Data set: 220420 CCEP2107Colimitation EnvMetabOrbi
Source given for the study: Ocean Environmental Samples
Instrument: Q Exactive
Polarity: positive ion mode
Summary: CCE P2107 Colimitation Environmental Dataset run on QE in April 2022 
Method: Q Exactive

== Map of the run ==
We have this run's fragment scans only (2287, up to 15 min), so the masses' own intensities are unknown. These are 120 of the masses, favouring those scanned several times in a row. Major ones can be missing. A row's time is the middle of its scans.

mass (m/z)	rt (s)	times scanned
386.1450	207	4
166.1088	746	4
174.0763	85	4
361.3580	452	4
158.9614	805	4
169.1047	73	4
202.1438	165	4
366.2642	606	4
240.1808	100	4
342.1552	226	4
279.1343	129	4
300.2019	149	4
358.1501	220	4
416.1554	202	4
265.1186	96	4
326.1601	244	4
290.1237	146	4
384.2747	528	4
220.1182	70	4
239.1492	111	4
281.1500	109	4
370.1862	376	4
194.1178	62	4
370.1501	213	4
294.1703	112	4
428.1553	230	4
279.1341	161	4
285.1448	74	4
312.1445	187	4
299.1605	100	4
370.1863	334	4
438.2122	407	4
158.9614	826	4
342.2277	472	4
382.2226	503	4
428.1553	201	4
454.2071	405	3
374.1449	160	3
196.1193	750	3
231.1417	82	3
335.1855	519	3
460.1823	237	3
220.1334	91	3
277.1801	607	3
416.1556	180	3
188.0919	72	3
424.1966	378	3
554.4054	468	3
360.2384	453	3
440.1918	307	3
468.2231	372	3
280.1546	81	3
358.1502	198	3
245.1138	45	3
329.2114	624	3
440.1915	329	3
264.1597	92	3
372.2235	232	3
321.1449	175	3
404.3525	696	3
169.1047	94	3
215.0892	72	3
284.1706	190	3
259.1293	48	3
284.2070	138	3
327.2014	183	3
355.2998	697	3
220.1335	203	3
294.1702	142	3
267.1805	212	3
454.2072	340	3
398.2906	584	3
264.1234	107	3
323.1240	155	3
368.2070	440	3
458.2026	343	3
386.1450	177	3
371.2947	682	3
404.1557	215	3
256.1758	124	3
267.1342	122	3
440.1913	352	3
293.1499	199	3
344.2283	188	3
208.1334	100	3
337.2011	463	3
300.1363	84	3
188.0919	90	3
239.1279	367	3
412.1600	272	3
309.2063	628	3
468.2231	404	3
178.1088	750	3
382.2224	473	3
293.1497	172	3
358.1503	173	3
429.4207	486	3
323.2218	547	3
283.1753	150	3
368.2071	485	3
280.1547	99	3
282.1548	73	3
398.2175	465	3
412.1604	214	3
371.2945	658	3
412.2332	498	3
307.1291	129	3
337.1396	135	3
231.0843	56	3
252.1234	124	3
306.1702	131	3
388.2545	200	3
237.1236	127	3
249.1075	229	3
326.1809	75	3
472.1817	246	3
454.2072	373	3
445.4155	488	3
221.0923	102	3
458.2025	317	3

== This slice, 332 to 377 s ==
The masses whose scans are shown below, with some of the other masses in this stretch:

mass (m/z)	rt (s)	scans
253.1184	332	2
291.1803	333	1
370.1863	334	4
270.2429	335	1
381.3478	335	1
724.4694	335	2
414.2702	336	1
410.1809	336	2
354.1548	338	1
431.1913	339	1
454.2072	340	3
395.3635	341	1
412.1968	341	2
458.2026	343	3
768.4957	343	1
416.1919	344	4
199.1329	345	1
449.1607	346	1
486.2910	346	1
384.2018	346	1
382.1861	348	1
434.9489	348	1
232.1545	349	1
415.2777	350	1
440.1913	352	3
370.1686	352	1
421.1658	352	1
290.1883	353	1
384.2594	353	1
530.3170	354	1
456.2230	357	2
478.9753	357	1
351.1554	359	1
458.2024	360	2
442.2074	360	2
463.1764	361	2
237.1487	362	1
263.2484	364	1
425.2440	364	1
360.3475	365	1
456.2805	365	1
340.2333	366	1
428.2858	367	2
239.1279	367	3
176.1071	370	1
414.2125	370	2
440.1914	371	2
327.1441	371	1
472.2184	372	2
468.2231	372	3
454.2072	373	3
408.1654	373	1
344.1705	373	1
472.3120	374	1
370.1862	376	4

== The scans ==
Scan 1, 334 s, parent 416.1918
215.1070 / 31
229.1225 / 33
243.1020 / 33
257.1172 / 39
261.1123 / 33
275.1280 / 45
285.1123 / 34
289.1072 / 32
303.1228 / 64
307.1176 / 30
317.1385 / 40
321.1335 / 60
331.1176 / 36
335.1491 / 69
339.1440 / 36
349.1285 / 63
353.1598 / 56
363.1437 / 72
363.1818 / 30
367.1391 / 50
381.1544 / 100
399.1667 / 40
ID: C19H30NO9+; most likely C19H26O9 as [M+NH4]+. No structure assigned.
Assigned peaks:
- 381.1544 C19H25O8+ loss of H2O + NH3
- 367.1391 C18H23O8+
- 363.1437 C19H23O7+ loss of 2 H2O + NH3
- 353.1598 C18H25O7+ loss of CH5NO2
- 349.1285 C18H21O7+
- 339.1440 C17H23O7+ loss of C2H7NO2
- 335.1491 C18H23O6+
- 331.1176 C18H19O6+
- 321.1335 C17H21O6+
- 317.1385 C18H21O5+
- 307.1176 C16H19O6+
- 303.1228 C17H19O5+
- 289.1072 C16H17O5+
- 285.1123 C17H17O4+
- 275.1280 C16H19O4+
- 257.1172 C16H17O3+
- 215.1070 C14H15O2+

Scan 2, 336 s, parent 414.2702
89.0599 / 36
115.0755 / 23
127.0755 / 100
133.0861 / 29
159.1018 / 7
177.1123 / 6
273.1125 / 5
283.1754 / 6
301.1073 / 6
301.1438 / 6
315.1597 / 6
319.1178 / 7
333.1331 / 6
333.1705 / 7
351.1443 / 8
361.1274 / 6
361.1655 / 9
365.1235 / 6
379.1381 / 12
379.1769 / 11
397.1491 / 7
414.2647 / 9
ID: C18H40NO9+; most likely C18H36O9 as [M+NH4]+. No structure assigned.
Assigned peaks:
- 283.1754 C12H27O7+ loss of C6H13NO2
- 177.1123 C8H17O4+
- 159.1018 C8H15O3+
- 133.0861 C6H13O3+
- 127.0755 C7H11O2+
- 115.0755 C6H11O2+
- 89.0599 C4H9O2+

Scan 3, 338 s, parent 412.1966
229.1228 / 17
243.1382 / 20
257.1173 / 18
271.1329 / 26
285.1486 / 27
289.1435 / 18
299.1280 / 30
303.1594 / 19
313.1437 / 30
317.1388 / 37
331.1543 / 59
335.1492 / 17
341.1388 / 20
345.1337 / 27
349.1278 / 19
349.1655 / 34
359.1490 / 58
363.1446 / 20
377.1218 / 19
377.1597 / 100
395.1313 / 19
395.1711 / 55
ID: C20H30NO8+; most likely C20H26O8 as [M+NH4]+. No structure assigned.
Assigned peaks:
- 395.1711 C20H27O8+ loss of NH3
- 377.1597 C20H25O7+ loss of H2O + NH3
- 363.1446 C19H23O7+
- 359.1490 C20H23O6+ loss of 2 H2O + NH3
- 349.1655 C19H25O6+ loss of CH5NO2
- 349.1278 C18H21O7+
- 345.1337 C19H21O6+
- 341.1388 C20H21O5+
- 335.1492 C18H23O6+ loss of C2H7NO2
- 331.1543 C19H23O5+
- 317.1388 C18H21O5+
- 313.1437 C19H21O4+
- 303.1594 C18H23O4+ loss of C2H7NO4
- 299.1280 C18H19O4+
- 289.1435 C17H21O4+ loss of C3H9NO4
- 285.1486 C18H21O3+
- 271.1329 C17H19O3+
- 243.1382 C16H19O2+ loss of C4H11NO6
- 229.1228 C15H17O2+ loss of C5H13NO6

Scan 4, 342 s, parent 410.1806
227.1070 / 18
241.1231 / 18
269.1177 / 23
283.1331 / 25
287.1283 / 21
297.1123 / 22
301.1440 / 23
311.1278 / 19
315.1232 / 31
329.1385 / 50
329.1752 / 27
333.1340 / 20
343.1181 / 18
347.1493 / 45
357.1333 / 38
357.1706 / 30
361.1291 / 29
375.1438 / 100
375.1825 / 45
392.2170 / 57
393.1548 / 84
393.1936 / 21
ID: C20H28NO8+; most likely C20H24O8 as [M+NH4]+. No structure assigned.
Assigned peaks:
- 393.1548 C20H25O8+ loss of NH3
- 375.1438 C20H23O7+ loss of H2O + NH3
- 361.1291 C19H21O7+
- 357.1333 C20H21O6+ loss of 2 H2O + NH3
- 347.1493 C19H23O6+ loss of CH5NO2
- 343.1181 C19H19O6+
- 333.1340 C18H21O6+ loss of C2H7NO2
- 329.1385 C19H21O5+
- 315.1232 C18H19O5+
- 311.1278 C19H19O4+
- 301.1440 C18H21O4+ loss of C2H7NO4
- 297.1123 C18H17O4+
- 287.1283 C17H19O4+ loss of C3H9NO4
- 283.1331 C18H19O3+
- 269.1177 C17H17O3+
- 241.1231 C16H17O2+ loss of C4H11NO6
- 227.1070 C15H15O2+ loss of C5H13NO6

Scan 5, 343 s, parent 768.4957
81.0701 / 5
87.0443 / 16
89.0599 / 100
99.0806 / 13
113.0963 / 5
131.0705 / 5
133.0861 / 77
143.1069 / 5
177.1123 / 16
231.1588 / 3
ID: C34H74NO17+; most likely C34H70O17 as [M+NH4]+. No structure assigned.
Assigned peaks:
- 177.1123 C8H17O4+
- 143.1069 C8H15O2+
- 133.0861 C6H13O3+
- 131.0705 C6H11O3+
- 113.0963 C7H13O+
- 99.0806 C6H11O+
- 89.0599 C4H9O2+
- 87.0443 C4H7O2+
- 81.0701 C6H9+
Ranked candidates for C34H70O17 [M+NH4]+:
- CCC(CO)(COCCOCCOCCOCCOCCOCCOCCO)COCCOCCOCCOCCOCCOCCOCCO (in silico): 0.07
- CCC(COCCOCCOCCOCCO)(COCCOCCOCCOCCOCCO)COCCOCCOCCOCCOCCO (in silico): 0.04
- not listed: 0.89

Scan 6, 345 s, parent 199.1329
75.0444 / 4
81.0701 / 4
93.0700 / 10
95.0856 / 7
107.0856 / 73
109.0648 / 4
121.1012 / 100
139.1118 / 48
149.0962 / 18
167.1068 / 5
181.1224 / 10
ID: C11H19O3+; most likely C11H18O3 as [M+H]+. No structure assigned.
Assigned peaks:
- 181.1224 C11H17O2+ loss of H2O
- 167.1068 C10H15O2+ loss of CH4O
- 149.0962 C10H13O+
- 139.1118 C9H15O+ loss of C2H4O2
- 121.1012 C9H13+ loss of C2H6O3
- 107.0856 C8H11+ loss of C3H8O3
- 95.0856 C7H11+ loss of C4H8O3
- 93.0700 C7H9+ loss of C4H10O3
- 81.0701 C6H9+ loss of C5H10O3
- 75.0444 C3H7O2+ loss of C8H12O

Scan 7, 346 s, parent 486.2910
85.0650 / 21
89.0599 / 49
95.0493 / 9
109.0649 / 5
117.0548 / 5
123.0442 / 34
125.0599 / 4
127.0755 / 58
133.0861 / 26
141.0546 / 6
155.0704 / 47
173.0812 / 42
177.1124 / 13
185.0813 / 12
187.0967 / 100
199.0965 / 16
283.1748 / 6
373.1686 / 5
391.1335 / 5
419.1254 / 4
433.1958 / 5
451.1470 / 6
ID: C21H44NO11+; most likely C21H40O11 as [M+NH4]+. No structure assigned.
Assigned peaks:
- 283.1748 C12H27O7+
- 199.0965 C10H15O4+
- 187.0967 C9H15O4+
- 185.0813 C9H13O4+
- 177.1124 C8H17O4+
- 173.0812 C8H13O4+
- 155.0704 C8H11O3+
- 141.0546 C7H9O3+
- 133.0861 C6H13O3+
- 127.0755 C7H11O2+
- 125.0599 C7H9O2+
- 123.0442 C7H7O2+
- 117.0548 C5H9O3+
- 109.0649 C7H9O+
- 95.0493 C6H7O+
- 89.0599 C4H9O2+
- 85.0650 C5H9O+

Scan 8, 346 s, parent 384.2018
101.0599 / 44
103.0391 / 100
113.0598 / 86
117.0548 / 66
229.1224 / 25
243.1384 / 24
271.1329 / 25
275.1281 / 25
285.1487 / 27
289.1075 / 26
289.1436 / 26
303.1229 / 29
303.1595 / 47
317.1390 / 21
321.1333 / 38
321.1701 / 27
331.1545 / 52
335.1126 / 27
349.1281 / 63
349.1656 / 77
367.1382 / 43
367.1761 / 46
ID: C19H30NO7+; most likely C19H26O7 as [M+NH4]+. No structure assigned.
Assigned peaks:
- 367.1761 C19H27O7+ loss of NH3
- 349.1656 C19H25O6+ loss of H2O + NH3
- 331.1545 C19H23O5+ loss of 2 H2O + NH3
- 321.1701 C18H25O5+ loss of CH5NO2
- 321.1333 C17H21O6+
- 317.1390 C18H21O5+
- 303.1595 C18H23O4+
- 303.1229 C17H19O5+
- 289.1436 C17H21O4+
- 289.1075 C16H17O5+
- 285.1487 C18H21O3+
- 275.1281 C16H19O4+
- 271.1329 C17H19O3+
- 243.1384 C16H19O2+
- 117.0548 C5H9O3+
- 113.0598 C6H9O2+
- 103.0391 C4H7O3+
- 101.0599 C5H9O2+

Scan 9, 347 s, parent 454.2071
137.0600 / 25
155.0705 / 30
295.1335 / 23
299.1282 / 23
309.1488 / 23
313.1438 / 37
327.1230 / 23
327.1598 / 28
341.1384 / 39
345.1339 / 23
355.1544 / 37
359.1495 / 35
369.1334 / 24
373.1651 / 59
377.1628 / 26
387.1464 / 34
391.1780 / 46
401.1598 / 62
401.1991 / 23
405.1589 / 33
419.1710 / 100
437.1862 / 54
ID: C22H32NO9+; most likely C22H28O9 as [M+NH4]+. No structure assigned. Class: Prenol lipids.
Assigned peaks:
- 419.1710 C22H27O8+ loss of H2O + NH3
- 401.1598 C22H25O7+ loss of 2 H2O + NH3
- 373.1651 C21H25O6+
- 369.1334 C21H21O6+
- 359.1495 C20H23O6+
- 355.1544 C21H23O5+
- 345.1339 C19H21O6+
- 341.1384 C20H21O5+
- 327.1598 C20H23O4+
- 327.1230 C19H19O5+
- 313.1438 C19H21O4+
- 309.1488 C20H21O3+
- 295.1335 C19H19O3+
- 155.0705 C8H11O3+
- 137.0600 C8H9O2+

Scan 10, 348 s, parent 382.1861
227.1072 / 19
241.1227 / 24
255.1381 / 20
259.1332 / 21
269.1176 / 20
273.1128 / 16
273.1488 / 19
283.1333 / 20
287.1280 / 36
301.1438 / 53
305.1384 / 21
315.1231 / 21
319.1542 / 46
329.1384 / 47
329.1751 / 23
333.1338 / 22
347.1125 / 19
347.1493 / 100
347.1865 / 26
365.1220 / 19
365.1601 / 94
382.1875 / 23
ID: The ion is C19H28NO7+.
Assigned peaks:
- 382.1875 precursor
- 365.1601 C19H25O7+ loss of NH3
- 347.1493 C19H23O6+ loss of H2O + NH3
- 333.1338 C18H21O6+
- 329.1384 C19H21O5+ loss of 2 H2O + NH3
- 319.1542 C18H23O5+ loss of CH5NO2
- 315.1231 C18H19O5+
- 305.1384 C17H21O5+ loss of C2H7NO2
- 301.1438 C18H21O4+
- 287.1280 C17H19O4+
- 283.1333 C18H19O3+
- 273.1488 C17H21O3+ loss of C2H7NO4
- 273.1128 C16H17O4+
- 269.1176 C17H17O3+
- 259.1332 C16H19O3+ loss of C3H9NO4
- 255.1381 C17H19O2+
- 241.1227 C16H17O2+

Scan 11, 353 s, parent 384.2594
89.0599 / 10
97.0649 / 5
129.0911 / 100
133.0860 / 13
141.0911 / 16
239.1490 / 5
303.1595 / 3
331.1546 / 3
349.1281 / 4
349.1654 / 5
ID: C17H38NO8+; most likely C17H34O8 as [M+NH4]+. No structure assigned.
Assigned peaks:
- 239.1490 C10H23O6+ loss of C7H15NO2
- 141.0911 C8H13O2+
- 133.0860 C6H13O3+
- 129.0911 C7H13O2+
- 97.0649 C6H9O+
- 89.0599 C4H9O2+

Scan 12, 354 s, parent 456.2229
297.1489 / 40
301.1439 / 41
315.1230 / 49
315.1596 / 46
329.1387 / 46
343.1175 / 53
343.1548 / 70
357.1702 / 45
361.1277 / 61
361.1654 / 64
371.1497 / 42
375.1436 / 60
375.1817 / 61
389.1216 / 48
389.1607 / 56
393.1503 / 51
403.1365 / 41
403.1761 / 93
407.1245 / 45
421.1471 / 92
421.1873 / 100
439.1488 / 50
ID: C22H34NO9+; most likely C22H30O9 as [M+NH4]+. No structure assigned.
Assigned peaks:
- 421.1873 C22H29O8+ loss of H2O + NH3
- 403.1761 C22H27O7+ loss of 2 H2O + NH3
- 389.1607 C21H25O7+
- 375.1817 C21H27O6+
- 375.1436 C20H23O7+
- 371.1497 C21H23O6+
- 361.1654 C20H25O6+
- 361.1277 C19H21O7+
- 357.1702 C21H25O5+
- 343.1548 C20H23O5+
- 343.1175 C19H19O6+
- 329.1387 C19H21O5+
- 315.1596 C19H23O4+
- 297.1489 C19H21O3+

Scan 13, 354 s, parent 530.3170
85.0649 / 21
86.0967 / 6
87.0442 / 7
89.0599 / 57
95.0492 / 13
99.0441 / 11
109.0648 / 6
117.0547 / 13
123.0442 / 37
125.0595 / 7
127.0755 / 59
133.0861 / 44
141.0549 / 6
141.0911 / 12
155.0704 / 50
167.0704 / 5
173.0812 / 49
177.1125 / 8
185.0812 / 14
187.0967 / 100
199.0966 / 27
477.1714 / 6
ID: C23H48NO12+; most likely C23H44O12 as [M+NH4]+. No structure assigned. This scan alone may not settle the call.
Assigned peaks:
- 199.0966 C10H15O4+
- 187.0967 C9H15O4+
- 185.0812 C9H13O4+
- 177.1125 C8H17O4+
- 173.0812 C8H13O4+
- 167.0704 C9H11O3+
- 155.0704 C8H11O3+
- 141.0911 C8H13O2+
- 141.0549 C7H9O3+
- 133.0861 C6H13O3+
- 127.0755 C7H11O2+
- 125.0595 C7H9O2+
- 123.0442 C7H7O2+
- 117.0547 C5H9O3+
- 109.0648 C7H9O+
- 99.0441 C5H7O2+
- 95.0492 C6H7O+
- 89.0599 C4H9O2+
- 87.0442 C4H7O2+
- 85.0649 C5H9O+

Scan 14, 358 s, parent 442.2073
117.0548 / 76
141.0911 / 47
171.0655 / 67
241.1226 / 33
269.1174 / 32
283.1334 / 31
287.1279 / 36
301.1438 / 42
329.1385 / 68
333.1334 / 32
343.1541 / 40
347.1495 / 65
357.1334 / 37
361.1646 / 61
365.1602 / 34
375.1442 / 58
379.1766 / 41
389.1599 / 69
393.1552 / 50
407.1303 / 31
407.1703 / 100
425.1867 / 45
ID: C21H32NO9+; most likely C21H28O9 as [M+NH4]+. No structure assigned.
Assigned peaks:
- 407.1703 C21H27O8+ loss of H2O + NH3
- 393.1552 C20H25O8+
- 389.1599 C21H25O7+ loss of 2 H2O + NH3
- 379.1766 C20H27O7+ loss of CH5NO2
- 375.1442 C20H23O7+
- 365.1602 C19H25O7+ loss of C2H7NO2
- 361.1646 C20H25O6+
- 357.1334 C20H21O6+
- 347.1495 C19H23O6+
- 343.1541 C20H23O5+
- 333.1334 C18H21O6+
- 329.1385 C19H21O5+
- 301.1438 C18H21O4+
- 283.1334 C18H19O3+
- 241.1226 C16H17O2+
- 171.0655 C8H11O4+
- 141.0911 C8H13O2+
- 117.0548 C5H9O3+

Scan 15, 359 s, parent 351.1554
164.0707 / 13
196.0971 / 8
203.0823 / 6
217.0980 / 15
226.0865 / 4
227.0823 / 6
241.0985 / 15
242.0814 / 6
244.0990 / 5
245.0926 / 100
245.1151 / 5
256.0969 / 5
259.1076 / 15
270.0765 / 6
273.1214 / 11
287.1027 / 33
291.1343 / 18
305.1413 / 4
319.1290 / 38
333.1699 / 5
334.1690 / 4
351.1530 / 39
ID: The ion is C17H23N2O6+.
Assigned peaks:
- 351.1530 precursor
- 319.1290 C16H19N2O5+ loss of CH4O
- 291.1343 C15H19N2O4+ loss of C2H4O2
- 287.1027 C15H15N2O4+
- 273.1214 C12H19NO6+•
- 270.0765 C15H12NO4+
- 259.1076 C14H15N2O3+ loss of C3H8O3
- 256.0969 C15H14NO3+
- 245.0926 C13H13N2O3+ loss of C4H10O3
- 242.0814 C14H12NO3+
- 226.0865 C14H12NO2+
- 217.0980 C12H13N2O2+ loss of C5H10O4
- 203.0823 C11H11N2O2+ loss of C6H12O4
- 196.0971 C10H14NO3+ loss of C7H9NO3
- 164.0707 C9H10NO2+ loss of C8H13NO4

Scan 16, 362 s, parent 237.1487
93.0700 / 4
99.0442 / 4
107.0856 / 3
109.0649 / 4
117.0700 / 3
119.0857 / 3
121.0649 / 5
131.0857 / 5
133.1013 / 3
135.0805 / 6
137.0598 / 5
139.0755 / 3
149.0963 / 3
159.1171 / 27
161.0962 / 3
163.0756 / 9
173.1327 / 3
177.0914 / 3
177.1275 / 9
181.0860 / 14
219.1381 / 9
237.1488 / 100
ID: C14H21O3+; most likely C14H20O3 as [M+H]+. No structure assigned.
Assigned peaks:
- 237.1488 precursor
- 219.1381 C14H19O2+ loss of H2O
- 181.0860 C10H13O3+ loss of C4H8
- 177.1275 C12H17O+ loss of C2H4O2
- 177.0914 C11H13O2+ loss of C3H8O
- 173.1327 C13H17+ loss of CH2O2 + H2O
- 163.0756 C10H11O2+ loss of C4H10O
- 161.0962 C11H13O+ loss of C3H8O2
- 159.1171 C12H15+ loss of C2H6O3
- 149.0963 C10H13O+ loss of C4H8O2
- 139.0755 C8H11O2+ loss of C6H10O
- 137.0598 C8H9O2+ loss of C6H12O
- 135.0805 C9H11O+ loss of C5H10O2
- 133.1013 C10H13+ loss of C4H8O3
- 131.0857 C10H11+ loss of C4H10O3
- 121.0649 C8H9O+ loss of C6H12O2
- 119.0857 C9H11+ loss of C5H10O3
- 117.0700 C9H9+ loss of C5H12O3
- 109.0649 C7H9O+ loss of C7H12O2
- 107.0856 C8H11+ loss of C6H10O3
- 99.0442 C5H7O2+ loss of C9H14O
- 93.0700 C7H9+ loss of C7H12O3

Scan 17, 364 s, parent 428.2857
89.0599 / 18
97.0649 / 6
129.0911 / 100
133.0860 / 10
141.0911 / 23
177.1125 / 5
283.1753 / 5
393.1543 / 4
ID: C19H42NO9+; most likely C19H38O9 as [M+NH4]+. No structure assigned.
Assigned peaks:
- 283.1753 C12H27O7+ loss of C7H15NO2
- 177.1125 C8H17O4+
- 141.0911 C8H13O2+
- 133.0860 C6H13O3+
- 129.0911 C7H13O2+
- 97.0649 C6H9O+
- 89.0599 C4H9O2+

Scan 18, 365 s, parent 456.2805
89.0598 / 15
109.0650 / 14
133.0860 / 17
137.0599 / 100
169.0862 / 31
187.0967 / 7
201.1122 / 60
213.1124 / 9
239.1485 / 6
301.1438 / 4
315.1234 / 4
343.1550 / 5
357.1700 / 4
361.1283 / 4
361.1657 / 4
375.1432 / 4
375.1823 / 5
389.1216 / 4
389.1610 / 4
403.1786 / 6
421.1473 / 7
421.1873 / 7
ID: C20H42NO10+; most likely C20H38O10 as [M+NH4]+. No structure assigned.
Assigned peaks:
- 239.1485 C10H23O6+
- 213.1124 C11H17O4+
- 201.1122 C10H17O4+
- 187.0967 C9H15O4+
- 169.0862 C9H13O3+
- 137.0599 C8H9O2+
- 133.0860 C6H13O3+
- 109.0650 C7H9O+
- 89.0598 C4H9O2+

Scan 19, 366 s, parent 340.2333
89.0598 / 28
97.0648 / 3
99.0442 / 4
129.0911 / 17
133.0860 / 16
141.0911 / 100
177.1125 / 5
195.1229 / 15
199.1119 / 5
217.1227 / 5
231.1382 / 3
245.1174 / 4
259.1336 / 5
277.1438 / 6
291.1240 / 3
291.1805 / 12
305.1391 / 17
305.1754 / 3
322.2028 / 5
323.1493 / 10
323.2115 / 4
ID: C15H34NO7+; most likely C15H30O7 as [M+NH4]+. No structure assigned.
Assigned peaks:
- 291.1805 C14H27O6+
- 195.1229 C8H19O5+ loss of C7H15NO2
- 177.1125 C8H17O4+ loss of C7H17NO3
- 141.0911 C8H13O2+
- 133.0860 C6H13O3+
- 129.0911 C7H13O2+
- 99.0442 C5H7O2+
- 89.0598 C4H9O2+

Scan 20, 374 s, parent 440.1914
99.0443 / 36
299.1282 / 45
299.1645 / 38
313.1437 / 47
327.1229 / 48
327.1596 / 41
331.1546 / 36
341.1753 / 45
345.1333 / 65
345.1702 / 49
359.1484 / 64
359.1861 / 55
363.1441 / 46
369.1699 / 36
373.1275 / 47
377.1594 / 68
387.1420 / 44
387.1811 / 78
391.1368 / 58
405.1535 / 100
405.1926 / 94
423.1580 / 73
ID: C21H30NO9+; most likely C21H26O9 as [M+NH4]+. No structure assigned.
Assigned peaks:
- 377.1594 C20H25O7+ loss of CH5NO2
- 373.1275 C20H21O7+
- 363.1441 C19H23O7+ loss of C2H7NO2
- 359.1484 C20H23O6+
- 345.1702 C20H25O5+ loss of CH5NO4
- 345.1333 C19H21O6+
- 331.1546 C19H23O5+ loss of C2H7NO4
- 327.1596 C20H23O4+
- 327.1229 C19H19O5+
- 313.1437 C19H21O4+
- 299.1645 C19H23O3+ loss of C2H7NO6
- 299.1282 C18H19O4+
- 99.0443 C5H7O2+

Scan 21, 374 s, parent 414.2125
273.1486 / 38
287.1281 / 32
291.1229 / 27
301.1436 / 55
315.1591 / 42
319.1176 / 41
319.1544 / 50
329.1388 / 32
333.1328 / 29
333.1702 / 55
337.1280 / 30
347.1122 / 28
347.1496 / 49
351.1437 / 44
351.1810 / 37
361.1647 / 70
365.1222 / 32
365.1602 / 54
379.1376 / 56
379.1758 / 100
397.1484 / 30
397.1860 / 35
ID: C20H32NO8+; most likely C20H28O8 as [M+NH4]+. No structure assigned.
Assigned peaks:
- 397.1860 C20H29O8+ loss of NH3
- 379.1758 C20H27O7+ loss of H2O + NH3
- 365.1602 C19H25O7+
- 361.1647 C20H25O6+ loss of 2 H2O + NH3
- 351.1810 C19H27O6+ loss of CH5NO2
- 351.1437 C18H23O7+
- 347.1496 C19H23O6+
- 337.1280 C17H21O7+
- 333.1702 C19H25O5+
- 333.1328 C18H21O6+
- 329.1388 C19H21O5+
- 319.1544 C18H23O5+
- 319.1176 C17H19O6+
- 315.1591 C19H23O4+
- 301.1436 C18H21O4+
- 287.1281 C17H19O4+
- 273.1486 C17H21O3+

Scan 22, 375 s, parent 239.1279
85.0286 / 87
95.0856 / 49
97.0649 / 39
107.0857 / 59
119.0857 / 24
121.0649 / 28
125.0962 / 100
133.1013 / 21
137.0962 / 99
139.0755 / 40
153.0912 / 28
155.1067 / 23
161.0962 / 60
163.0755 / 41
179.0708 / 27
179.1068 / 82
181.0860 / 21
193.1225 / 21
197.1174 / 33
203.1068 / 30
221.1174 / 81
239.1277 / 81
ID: C13H19O4+; most likely C13H18O4 as [M+H]+. No structure assigned.
Assigned peaks:
- 239.1277 precursor
- 221.1174 C13H17O3+ loss of H2O
- 203.1068 C13H15O2+ loss of 2 H2O
- 197.1174 C11H17O3+ loss of C2H2O
- 193.1225 C12H17O2+ loss of CH2O2
- 181.0860 C10H13O3+ loss of C3H6O
- 179.1068 C11H15O2+ loss of C2H4O2
- 179.0708 C10H11O3+ loss of C3H8O
- 163.0755 C10H11O2+ loss of C3H8O2
- 161.0962 C11H13O+ loss of C2H6O3
- 155.1067 C9H15O2+ loss of C4H4O2
- 153.0912 C9H13O2+ loss of C4H6O2
- 139.0755 C8H11O2+ loss of C5H8O2
- 137.0962 C9H13O+ loss of C4H6O3
- 133.1013 C10H13+ loss of C3H6O4
- 125.0962 C8H13O+ loss of C5H6O3
- 121.0649 C8H9O+ loss of C5H10O3
- 119.0857 C9H11+ loss of C4H8O4
- 107.0857 C8H11+ loss of C5H8O4
- 97.0649 C6H9O+ loss of C7H10O3
- 95.0856 C7H11+ loss of C6H8O4
- 85.0286 C4H5O2+ loss of C9H14O2

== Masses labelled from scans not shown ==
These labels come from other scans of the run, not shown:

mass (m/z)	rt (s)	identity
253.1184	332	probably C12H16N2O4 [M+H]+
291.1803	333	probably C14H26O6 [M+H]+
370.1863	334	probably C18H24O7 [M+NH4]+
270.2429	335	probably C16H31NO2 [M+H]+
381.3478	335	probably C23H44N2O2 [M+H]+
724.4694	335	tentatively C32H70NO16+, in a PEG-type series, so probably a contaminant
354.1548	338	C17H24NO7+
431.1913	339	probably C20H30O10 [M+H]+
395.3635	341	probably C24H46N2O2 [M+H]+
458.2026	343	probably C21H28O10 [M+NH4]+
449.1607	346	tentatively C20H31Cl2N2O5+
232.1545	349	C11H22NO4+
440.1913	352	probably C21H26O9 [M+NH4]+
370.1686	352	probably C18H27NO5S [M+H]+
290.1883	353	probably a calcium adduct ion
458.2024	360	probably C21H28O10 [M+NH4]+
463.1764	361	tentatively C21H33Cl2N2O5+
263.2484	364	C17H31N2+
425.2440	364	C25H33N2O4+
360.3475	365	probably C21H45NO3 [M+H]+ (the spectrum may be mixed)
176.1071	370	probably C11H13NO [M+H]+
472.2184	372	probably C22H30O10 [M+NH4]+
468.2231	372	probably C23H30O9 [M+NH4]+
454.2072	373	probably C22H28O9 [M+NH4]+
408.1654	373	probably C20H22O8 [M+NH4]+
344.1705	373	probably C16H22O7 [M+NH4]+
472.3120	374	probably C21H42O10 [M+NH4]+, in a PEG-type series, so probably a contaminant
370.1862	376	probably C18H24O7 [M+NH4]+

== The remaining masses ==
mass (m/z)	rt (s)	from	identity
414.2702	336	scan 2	probably C18H36O9 [M+NH4]+
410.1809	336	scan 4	probably C20H24O8 [M+NH4]+
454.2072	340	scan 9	probably C22H28O9 [M+NH4]+
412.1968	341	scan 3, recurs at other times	probably C20H26O8 [M+NH4]+ (perhaps background, or a peak's tail)
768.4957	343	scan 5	probably C34H70O17 [M+NH4]+, in a PEG-type series, so probably a contaminant
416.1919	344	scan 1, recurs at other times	probably C19H26O9 [M+NH4]+ (perhaps background, or a peak's tail)
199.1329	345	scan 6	probably C11H18O3 [M+H]+
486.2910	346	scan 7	probably C21H40O11 [M+NH4]+
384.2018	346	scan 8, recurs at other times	probably C19H26O7 [M+NH4]+ (perhaps background, or a peak's tail)
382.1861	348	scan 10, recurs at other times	C19H28NO7+ (perhaps background, or a peak's tail)
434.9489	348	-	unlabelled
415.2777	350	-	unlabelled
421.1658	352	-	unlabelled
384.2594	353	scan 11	probably C17H34O8 [M+NH4]+, in a PEG-type series, so probably a contaminant
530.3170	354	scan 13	probably C23H44O12 [M+NH4]+
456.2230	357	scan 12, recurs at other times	probably C22H30O9 [M+NH4]+ (perhaps background, or a peak's tail)
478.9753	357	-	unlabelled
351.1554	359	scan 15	C17H23N2O6+
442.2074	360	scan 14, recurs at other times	probably C21H28O9 [M+NH4]+ (perhaps background, or a peak's tail)
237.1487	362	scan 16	probably C14H20O3 [M+H]+
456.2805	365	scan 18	probably C20H38O10 [M+NH4]+
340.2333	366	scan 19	probably C15H30O7 [M+NH4]+, in a PEG-type series, so probably a contaminant
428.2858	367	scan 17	probably C19H38O9 [M+NH4]+, in a PEG-type series, so probably a contaminant
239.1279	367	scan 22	probably C13H18O4 [M+H]+
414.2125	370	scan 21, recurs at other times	probably C20H28O8 [M+NH4]+ (perhaps background, or a peak's tail)
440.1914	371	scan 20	probably C21H26O9 [M+NH4]+
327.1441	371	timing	probably [M+H]+ of the molecule that gives 344.1705 (C16H22O7)

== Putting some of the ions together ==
- At 373 s, 2 masses probably come from one molecule, C16H22O7: 344.1705 [M+NH4]+ and 327.1441 [M+H]+.